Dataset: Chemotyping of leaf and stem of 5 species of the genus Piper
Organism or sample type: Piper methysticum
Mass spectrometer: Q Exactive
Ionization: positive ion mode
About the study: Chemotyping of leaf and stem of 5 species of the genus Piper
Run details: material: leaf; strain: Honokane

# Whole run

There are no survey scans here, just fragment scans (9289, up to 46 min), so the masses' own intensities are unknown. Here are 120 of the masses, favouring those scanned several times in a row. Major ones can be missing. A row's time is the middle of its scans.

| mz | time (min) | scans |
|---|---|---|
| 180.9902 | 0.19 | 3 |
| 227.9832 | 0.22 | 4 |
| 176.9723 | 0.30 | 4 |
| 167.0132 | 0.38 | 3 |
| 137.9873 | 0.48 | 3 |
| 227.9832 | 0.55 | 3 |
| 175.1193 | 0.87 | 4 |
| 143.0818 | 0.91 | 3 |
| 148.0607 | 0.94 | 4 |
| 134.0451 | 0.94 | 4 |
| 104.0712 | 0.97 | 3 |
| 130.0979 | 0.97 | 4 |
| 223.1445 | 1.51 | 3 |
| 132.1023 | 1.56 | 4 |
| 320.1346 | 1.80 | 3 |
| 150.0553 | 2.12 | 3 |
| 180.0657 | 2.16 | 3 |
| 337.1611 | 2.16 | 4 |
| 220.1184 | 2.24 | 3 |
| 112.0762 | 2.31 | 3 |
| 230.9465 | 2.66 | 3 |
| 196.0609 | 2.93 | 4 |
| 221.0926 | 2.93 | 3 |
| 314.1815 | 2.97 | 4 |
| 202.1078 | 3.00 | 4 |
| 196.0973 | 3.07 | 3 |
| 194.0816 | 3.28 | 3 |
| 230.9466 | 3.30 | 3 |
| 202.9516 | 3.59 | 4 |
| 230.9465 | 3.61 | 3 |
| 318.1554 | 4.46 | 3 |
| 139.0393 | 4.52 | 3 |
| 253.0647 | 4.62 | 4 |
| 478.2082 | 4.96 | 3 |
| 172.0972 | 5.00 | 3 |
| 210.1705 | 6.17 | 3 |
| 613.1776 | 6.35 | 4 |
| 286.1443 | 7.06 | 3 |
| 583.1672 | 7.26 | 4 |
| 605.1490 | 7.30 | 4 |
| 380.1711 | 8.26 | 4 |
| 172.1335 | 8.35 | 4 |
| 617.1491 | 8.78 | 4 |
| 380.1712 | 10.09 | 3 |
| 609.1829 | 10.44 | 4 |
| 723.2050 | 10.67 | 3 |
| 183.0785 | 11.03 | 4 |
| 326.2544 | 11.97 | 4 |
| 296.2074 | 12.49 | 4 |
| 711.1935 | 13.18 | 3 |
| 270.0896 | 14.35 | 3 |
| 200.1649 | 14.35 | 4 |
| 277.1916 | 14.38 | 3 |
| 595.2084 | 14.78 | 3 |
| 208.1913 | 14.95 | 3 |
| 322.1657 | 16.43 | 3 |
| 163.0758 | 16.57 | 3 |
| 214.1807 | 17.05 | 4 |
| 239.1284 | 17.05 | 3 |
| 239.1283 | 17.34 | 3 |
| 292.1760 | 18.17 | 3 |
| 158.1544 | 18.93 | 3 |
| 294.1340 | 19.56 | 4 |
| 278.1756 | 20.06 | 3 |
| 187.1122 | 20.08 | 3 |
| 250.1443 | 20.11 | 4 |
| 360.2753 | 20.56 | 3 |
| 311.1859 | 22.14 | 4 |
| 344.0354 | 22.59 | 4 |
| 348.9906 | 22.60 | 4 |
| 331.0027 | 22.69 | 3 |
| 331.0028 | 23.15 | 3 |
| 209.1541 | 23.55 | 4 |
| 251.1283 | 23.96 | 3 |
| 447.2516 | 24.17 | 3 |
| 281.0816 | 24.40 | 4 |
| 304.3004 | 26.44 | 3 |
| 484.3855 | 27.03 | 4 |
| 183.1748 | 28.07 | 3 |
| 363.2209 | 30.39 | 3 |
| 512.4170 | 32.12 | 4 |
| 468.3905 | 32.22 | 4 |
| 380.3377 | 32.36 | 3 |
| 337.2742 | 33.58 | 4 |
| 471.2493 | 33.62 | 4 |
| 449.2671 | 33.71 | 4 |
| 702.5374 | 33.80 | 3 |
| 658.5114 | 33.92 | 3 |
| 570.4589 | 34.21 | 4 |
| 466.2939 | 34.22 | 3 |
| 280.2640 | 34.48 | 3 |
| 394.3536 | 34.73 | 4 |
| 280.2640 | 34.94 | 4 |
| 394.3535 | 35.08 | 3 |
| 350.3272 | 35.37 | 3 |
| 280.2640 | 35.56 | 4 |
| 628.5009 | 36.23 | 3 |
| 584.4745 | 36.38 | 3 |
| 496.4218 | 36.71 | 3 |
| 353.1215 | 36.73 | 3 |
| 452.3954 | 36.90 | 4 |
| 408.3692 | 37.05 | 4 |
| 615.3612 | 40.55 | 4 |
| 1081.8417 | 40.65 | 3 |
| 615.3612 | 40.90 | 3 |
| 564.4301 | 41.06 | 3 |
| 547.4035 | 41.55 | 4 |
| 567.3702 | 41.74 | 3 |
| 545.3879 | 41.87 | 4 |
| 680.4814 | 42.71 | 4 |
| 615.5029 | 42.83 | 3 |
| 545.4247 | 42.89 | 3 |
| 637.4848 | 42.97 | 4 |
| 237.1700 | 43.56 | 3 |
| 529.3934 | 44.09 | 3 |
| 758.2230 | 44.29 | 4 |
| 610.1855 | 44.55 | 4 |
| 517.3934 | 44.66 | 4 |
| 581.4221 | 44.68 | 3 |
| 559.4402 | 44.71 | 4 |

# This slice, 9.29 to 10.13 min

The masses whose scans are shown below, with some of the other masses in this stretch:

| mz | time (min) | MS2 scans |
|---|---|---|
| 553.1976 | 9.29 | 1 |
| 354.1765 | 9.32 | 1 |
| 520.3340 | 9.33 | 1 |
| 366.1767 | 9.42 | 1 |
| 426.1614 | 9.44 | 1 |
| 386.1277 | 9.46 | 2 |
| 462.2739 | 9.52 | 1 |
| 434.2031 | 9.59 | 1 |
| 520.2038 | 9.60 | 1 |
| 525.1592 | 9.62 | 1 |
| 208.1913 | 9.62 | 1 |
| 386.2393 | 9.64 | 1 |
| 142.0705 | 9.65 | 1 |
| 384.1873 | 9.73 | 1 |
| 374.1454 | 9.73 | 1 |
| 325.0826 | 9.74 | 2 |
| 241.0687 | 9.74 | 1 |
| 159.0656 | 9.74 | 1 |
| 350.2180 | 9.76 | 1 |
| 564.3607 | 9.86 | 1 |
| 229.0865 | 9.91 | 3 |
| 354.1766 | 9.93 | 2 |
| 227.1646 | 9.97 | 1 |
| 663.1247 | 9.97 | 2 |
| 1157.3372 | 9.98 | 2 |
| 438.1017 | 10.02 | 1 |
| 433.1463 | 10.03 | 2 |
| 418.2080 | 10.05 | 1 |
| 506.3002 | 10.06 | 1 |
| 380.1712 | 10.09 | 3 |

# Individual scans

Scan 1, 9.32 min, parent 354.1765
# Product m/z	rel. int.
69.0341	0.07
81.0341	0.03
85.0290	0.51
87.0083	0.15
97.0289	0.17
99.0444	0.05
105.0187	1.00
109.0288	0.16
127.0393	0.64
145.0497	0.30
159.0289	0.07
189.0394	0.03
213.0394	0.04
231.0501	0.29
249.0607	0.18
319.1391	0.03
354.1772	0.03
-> Likely formula C14H24O9 ([M+NH4]+, ion C14H28NO9+).
Ranked candidates for C14H24O9 [M+NH4]+: 0.07 CC(C)CCOC1OC(COC(=O)CC(=O)O)C(O)C(O)C1O (in silico); 0.05 CCCCCOC1OC(COC(=O)CC(=O)O)C(O)C(O)C1O (in silico); 0.88 not listed
Peak assignments: 354.1772 C14H28NO9+ (precursor); 159.0289 C6H7O5+; 145.0497 C6H9O4+; 127.0393 C6H7O3+; 109.0288 C6H5O2+; 105.0187 C3H5O4+; 99.0444 C5H7O2+; 97.0289 C5H5O2+; 87.0083 C3H3O3+; 85.0290 C4H5O2+; 69.0341 C4H5O+

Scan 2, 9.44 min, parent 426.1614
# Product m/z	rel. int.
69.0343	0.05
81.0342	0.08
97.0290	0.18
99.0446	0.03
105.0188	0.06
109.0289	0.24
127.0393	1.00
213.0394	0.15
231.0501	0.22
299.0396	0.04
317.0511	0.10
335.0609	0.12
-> Likely formula C16H24O12 ([M+NH4]+, ion C16H28NO12+).
Peak assignments: 231.0501 C9H11O7+; 213.0394 C9H9O6+; 127.0393 C6H7O3+; 109.0289 C6H5O2+; 105.0188 C3H5O4+; 97.0290 C5H5O2+; 81.0342 C5H5O+; 69.0343 C4H5O+

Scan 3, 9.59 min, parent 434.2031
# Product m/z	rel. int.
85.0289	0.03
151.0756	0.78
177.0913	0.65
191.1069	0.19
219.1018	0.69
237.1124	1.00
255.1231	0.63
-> Likely formula C19H28O10 ([M+NH4]+, ion C19H32NO10+).
Peak assignments: 255.1231 C13H19O5+; 237.1124 C13H17O4+; 219.1018 C13H15O3+; 191.1069 C12H15O2+; 177.0913 C11H13O2+; 151.0756 C9H11O2+

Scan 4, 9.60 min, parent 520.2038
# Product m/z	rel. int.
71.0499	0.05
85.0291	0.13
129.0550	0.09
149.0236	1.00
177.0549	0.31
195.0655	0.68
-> Likely formula C22H30O13 ([M+NH4]+, ion C22H34NO13+).
Peak assignments: 195.0655 C10H11O4+; 177.0549 C10H9O3+; 149.0236 C8H5O3+; 129.0550 C6H9O3+; 85.0291 C4H5O2+; 71.0499 C4H7O+

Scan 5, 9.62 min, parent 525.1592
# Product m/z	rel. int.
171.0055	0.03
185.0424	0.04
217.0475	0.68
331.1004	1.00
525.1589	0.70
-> Comes out with scan 4, and the two masses fit one molecule, C22H30O13, as [M+NH4]+ there and [M+Na]+ here. The ion is then C22H30NaO13+.
Ranked candidates for C22H30O13 [M+Na]+: 0.25 Clemomandshuricoside B, COc1cc(C=CC(=O)OC2OC(COC3OC(C)C(O)C(O)C3O)C(O)C(O)C2O)ccc1O; 0.05 COc1cc(C=CC(=O)O)ccc1OC1OC(CO)C(O)C(OC2OC(C)C(O)C(O)C2O)C1O; 0.70 not listed
Peak assignments: 525.1589 C22H30NaO13+ (precursor); 331.1004 C12H20NaO9+; 217.0475 C10H10NaO4+

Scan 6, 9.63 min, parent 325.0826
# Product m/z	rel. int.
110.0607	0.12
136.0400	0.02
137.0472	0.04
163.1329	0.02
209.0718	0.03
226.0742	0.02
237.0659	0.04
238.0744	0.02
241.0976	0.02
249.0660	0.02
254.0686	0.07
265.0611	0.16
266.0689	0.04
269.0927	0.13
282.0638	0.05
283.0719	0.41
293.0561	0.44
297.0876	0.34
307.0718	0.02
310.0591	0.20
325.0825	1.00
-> Likely formula C17H12N2O5 ([M+H]+, ion C17H13N2O5+).
Peak assignments: 325.0825 C17H13N2O5+ (precursor); 310.0591 C16H10N2O5+•; 307.0718 C17H11N2O4+ (loss of H2O); 297.0876 C16H13N2O4+ (loss of CO); 293.0561 C16H9N2O4+ (loss of CH4O); 283.0719 C15H11N2O4+ (loss of C2H2O); 282.0638 C15H10N2O4+•; 269.0927 C15H13N2O3+ (loss of C2O2); 265.0611 C15H9N2O3+ (loss of C2H4O2); 254.0686 C14H10N2O3+•; 249.0660 C15H9N2O2+ (loss of C2H4O3); 241.0976 C14H13N2O2+ (loss of C3O3); 237.0659 C14H9N2O2+ (loss of C3H4O3); 209.0718 C13H9N2O+

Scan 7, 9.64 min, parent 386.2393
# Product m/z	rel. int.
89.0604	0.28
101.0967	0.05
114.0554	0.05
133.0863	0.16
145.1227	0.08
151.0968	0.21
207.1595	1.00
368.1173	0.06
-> Likely formula C16H32O9 ([M+NH4]+, ion C16H36NO9+).
Ranked candidates for C16H32O9 [M+NH4]+: 0.22 CCCCOCCOCCOCCOC1OC(CO)C(O)C(O)C1O (in silico); 0.78 not listed
Peak assignments: 207.1595 C10H23O4+; 151.0968 C6H15O4+; 145.1227 C8H17O2+; 133.0863 C6H13O3+; 101.0967 C6H13O+; 89.0604 C4H9O2+

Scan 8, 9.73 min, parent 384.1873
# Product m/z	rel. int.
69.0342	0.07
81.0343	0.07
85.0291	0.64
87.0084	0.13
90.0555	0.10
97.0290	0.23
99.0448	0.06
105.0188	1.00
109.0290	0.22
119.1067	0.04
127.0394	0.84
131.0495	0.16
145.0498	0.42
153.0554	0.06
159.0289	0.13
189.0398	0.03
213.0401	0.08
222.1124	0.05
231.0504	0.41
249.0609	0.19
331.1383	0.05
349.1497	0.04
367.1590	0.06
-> Likely formula C15H26O10 ([M+NH4]+, ion C15H30NO10+).
Ranked candidates for C15H26O10 [M+NH4]+: 0.19 CCCCOCCOC1OC(COC(=O)CC(=O)O)C(O)C(O)C1O (in silico); 0.81 not listed
Peak assignments: 222.1124 C12H16NO3+; 159.0289 C6H7O5+; 153.0554 C8H9O3+; 145.0498 C6H9O4+; 131.0495 C9H7O+; 127.0394 C6H7O3+; 119.1067 C6H15O2+; 109.0290 C6H5O2+; 105.0188 C3H5O4+; 99.0448 C5H7O2+; 97.0290 C5H5O2+; 87.0084 C3H3O3+; 85.0291 C4H5O2+; 81.0343 C5H5O+; 69.0342 C4H5O+

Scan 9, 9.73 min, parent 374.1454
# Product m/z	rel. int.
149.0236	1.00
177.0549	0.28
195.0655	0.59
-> Likely formula C16H20O9 ([M+NH4]+, ion C16H24NO9+). Class: Organooxygen compounds.
Ranked candidates for C16H20O9 [M+NH4]+: 0.17 CCOC(=O)c1ccccc1C(=O)OC1OC(CO)C(O)C(O)C1O (in silico); 0.83 not listed
Peak assignments: 195.0655 C10H11O4+; 177.0549 C10H9O3+; 149.0236 C8H5O3+

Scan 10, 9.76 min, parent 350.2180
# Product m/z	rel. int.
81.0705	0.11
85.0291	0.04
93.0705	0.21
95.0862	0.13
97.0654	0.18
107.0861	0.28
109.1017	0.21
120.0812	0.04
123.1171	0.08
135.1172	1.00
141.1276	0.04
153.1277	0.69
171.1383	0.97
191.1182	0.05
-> Likely formula C16H28O7 ([M+NH4]+, ion C16H32NO7+).
Peak assignments: 171.1383 C10H19O2+; 153.1277 C10H17O+; 141.1276 C9H17O+; 135.1172 C10H15+; 123.1171 C9H15+; 109.1017 C8H13+; 107.0861 C8H11+; 97.0654 C6H9O+; 95.0862 C7H11+; 93.0705 C7H9+; 85.0291 C4H5O2+; 81.0705 C6H9+

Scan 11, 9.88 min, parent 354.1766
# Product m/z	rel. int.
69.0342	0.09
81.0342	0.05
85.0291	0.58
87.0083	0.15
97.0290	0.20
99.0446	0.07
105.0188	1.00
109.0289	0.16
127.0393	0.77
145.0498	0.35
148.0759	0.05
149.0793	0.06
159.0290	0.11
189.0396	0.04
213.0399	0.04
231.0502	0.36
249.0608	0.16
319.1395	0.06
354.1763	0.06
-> Likely formula C14H24O9 ([M+NH4]+, ion C14H28NO9+).
Ranked candidates for C14H24O9 [M+NH4]+: 0.07 CC(C)CCOC1OC(COC(=O)CC(=O)O)C(O)C(O)C1O (in silico); 0.05 CCCCCOC1OC(COC(=O)CC(=O)O)C(O)C(O)C1O (in silico); 0.88 not listed
Peak assignments: 354.1763 C14H28NO9+ (precursor); 319.1395 C14H23O8+ (loss of H2O + NH3); 159.0290 C6H7O5+; 145.0498 C6H9O4+; 127.0393 C6H7O3+; 109.0289 C6H5O2+; 105.0188 C3H5O4+; 99.0446 C5H7O2+; 97.0290 C5H5O2+; 87.0083 C3H3O3+; 85.0291 C4H5O2+; 81.0342 C5H5O+; 69.0342 C4H5O+

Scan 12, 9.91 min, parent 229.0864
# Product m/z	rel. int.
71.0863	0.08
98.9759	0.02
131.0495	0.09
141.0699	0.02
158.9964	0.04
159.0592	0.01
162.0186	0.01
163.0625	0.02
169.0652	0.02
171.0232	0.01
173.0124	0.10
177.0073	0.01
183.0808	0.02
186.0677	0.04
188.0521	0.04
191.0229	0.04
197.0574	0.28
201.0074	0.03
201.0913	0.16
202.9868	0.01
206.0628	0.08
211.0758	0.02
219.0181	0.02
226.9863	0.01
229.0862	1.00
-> Likely formula C14H12O3 ([M+H]+, ion C14H13O3+).

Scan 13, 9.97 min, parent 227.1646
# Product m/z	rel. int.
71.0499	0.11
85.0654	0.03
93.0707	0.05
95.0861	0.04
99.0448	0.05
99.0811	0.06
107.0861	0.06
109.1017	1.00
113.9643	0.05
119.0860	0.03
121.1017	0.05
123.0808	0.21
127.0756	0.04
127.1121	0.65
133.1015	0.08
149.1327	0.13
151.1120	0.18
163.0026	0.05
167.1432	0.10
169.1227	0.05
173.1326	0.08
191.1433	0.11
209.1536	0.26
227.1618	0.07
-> Likely formula C13H22O3 ([M+H]+, ion C13H23O3+).
Ranked candidates for C13H22O3 [M+H]+: 0.19 6,6-dimethyl-2,5,10-undecanetrione, CC(=O)CCCC(C)(C)C(=O)CCC(C)=O; 0.81 not listed
Peak assignments: 209.1536 C13H21O2+ (loss of H2O); 191.1433 C13H19O+ (loss of 2 H2O); 173.1326 C13H17+ (loss of 3 H2O); 169.1227 C10H17O2+ (loss of C3H6O); 167.1432 C11H19O+ (loss of C2H4O2); 151.1120 C10H15O+ (loss of C3H8O2); 149.1327 C11H17+ (loss of C2H6O3); 133.1015 C10H13+; 127.1121 C8H15O+; 123.0808 C8H11O+; 121.1017 C9H13+; 109.1017 C8H13+; 107.0861 C8H11+; 99.0811 C6H11O+; 99.0448 C5H7O2+; 93.0707 C7H9+; 71.0499 C4H7O+

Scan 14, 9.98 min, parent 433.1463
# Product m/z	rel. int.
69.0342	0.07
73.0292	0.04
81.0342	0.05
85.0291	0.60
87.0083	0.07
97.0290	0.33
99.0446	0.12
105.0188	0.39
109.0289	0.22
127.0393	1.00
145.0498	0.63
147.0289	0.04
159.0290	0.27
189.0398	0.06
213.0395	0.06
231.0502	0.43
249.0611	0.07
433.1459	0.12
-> Likely formula C17H21NO11 ([M+NH4]+, ion C17H25N2O11+).
Ranked candidates for C17H21NO11 [M+NH4]+: 0.07 N#CC=C1C=CC(O)C(O)C1OC1OC(COC(=O)CC(=O)O)C(O)C(O)C1O (in silico); 0.04 O=C(O)CC(=O)OCC1OC(Oc2ccc(CC[N+](=O)[O-])cc2)C(O)C(O)C1O (in silico); 0.89 not listed
Peak assignments: 433.1459 C17H25N2O11+ (precursor); 249.0611 C9H13O8+; 231.0502 C9H11O7+; 213.0395 C9H9O6+; 189.0398 C7H9O6+; 159.0290 C6H7O5+; 147.0289 C5H7O5+; 145.0498 C6H9O4+; 127.0393 C6H7O3+; 109.0289 C6H5O2+; 105.0188 C3H5O4+; 99.0446 C5H7O2+; 97.0290 C5H5O2+; 87.0083 C3H3O3+; 85.0291 C4H5O2+; 81.0342 C5H5O+; 69.0342 C4H5O+

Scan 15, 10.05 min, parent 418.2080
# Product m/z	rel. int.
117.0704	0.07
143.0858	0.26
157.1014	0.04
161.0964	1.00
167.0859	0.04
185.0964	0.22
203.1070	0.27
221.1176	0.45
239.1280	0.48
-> Likely formula C19H28O9 ([M+NH4]+, ion C19H32NO9+).
Peak assignments: 239.1280 C13H19O4+; 221.1176 C13H17O3+; 203.1070 C13H15O2+; 185.0964 C13H13O+; 167.0859 C13H11+; 161.0964 C11H13O+; 157.1014 C12H13+; 143.0858 C11H11+; 117.0704 C9H9+

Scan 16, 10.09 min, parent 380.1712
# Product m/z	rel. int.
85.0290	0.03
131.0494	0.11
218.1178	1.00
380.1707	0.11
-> Composition C19H26NO7+; not identified further.
Peak assignments: 380.1707 C19H26NO7+ (precursor); 218.1178 C13H16NO2+; 131.0494 C9H7O+

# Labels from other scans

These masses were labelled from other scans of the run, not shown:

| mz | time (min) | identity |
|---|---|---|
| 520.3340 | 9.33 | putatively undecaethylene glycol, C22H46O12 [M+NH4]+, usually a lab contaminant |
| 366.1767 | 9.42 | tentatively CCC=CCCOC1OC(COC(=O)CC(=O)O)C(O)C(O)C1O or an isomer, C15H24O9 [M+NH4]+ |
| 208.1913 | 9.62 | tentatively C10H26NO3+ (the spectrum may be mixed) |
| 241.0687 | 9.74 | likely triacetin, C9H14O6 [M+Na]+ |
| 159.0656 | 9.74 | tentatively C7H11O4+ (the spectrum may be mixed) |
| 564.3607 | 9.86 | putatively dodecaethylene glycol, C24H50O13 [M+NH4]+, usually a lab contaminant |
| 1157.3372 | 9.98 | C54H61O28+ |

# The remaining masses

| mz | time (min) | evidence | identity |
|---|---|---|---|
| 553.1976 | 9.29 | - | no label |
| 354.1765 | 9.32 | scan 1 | probably C14H24O9 [M+NH4]+ |
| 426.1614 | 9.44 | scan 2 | probably C16H24O12 [M+NH4]+ |
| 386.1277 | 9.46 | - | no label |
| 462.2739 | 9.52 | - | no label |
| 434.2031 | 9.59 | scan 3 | probably C19H28O10 [M+NH4]+ |
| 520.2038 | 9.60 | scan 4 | probably C22H30O13 [M+NH4]+ |
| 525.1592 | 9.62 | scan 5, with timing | probably [M+Na]+ of the molecule that gives 520.2038 (C22H30O13) |
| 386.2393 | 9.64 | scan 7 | probably C16H32O9 [M+NH4]+ |
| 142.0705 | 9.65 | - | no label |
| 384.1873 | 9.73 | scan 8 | probably C15H26O10 [M+NH4]+ |
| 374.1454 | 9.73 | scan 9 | probably C16H20O9 [M+NH4]+ |
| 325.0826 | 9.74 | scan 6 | probably C17H12N2O5 [M+H]+ |
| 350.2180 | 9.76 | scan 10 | probably C16H28O7 [M+NH4]+ |
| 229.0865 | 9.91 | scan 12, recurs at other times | probably C14H12O3 [M+H]+ (perhaps background, or a peak's tail) |
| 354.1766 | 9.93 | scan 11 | probably C14H24O9 [M+NH4]+ |
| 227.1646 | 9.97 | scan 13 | probably C13H22O3 [M+H]+ |
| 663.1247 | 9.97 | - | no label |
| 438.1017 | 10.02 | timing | probably [M+Na]+ of the molecule that gives 433.1463 (C17H21NO11) |
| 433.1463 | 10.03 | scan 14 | probably C17H21NO11 [M+NH4]+ |
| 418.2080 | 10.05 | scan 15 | probably C19H28O9 [M+NH4]+ |
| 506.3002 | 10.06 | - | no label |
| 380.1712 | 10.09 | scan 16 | C19H26NO7+ |

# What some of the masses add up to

- At 9.60 min, 2 masses probably come from one molecule, C22H30O13: 520.2038 [M+NH4]+ and 525.1592 [M+Na]+.
- At 10.03 min, 2 masses probably come from one molecule, C17H21NO11: 433.1463 [M+NH4]+ and 438.1017 [M+Na]+.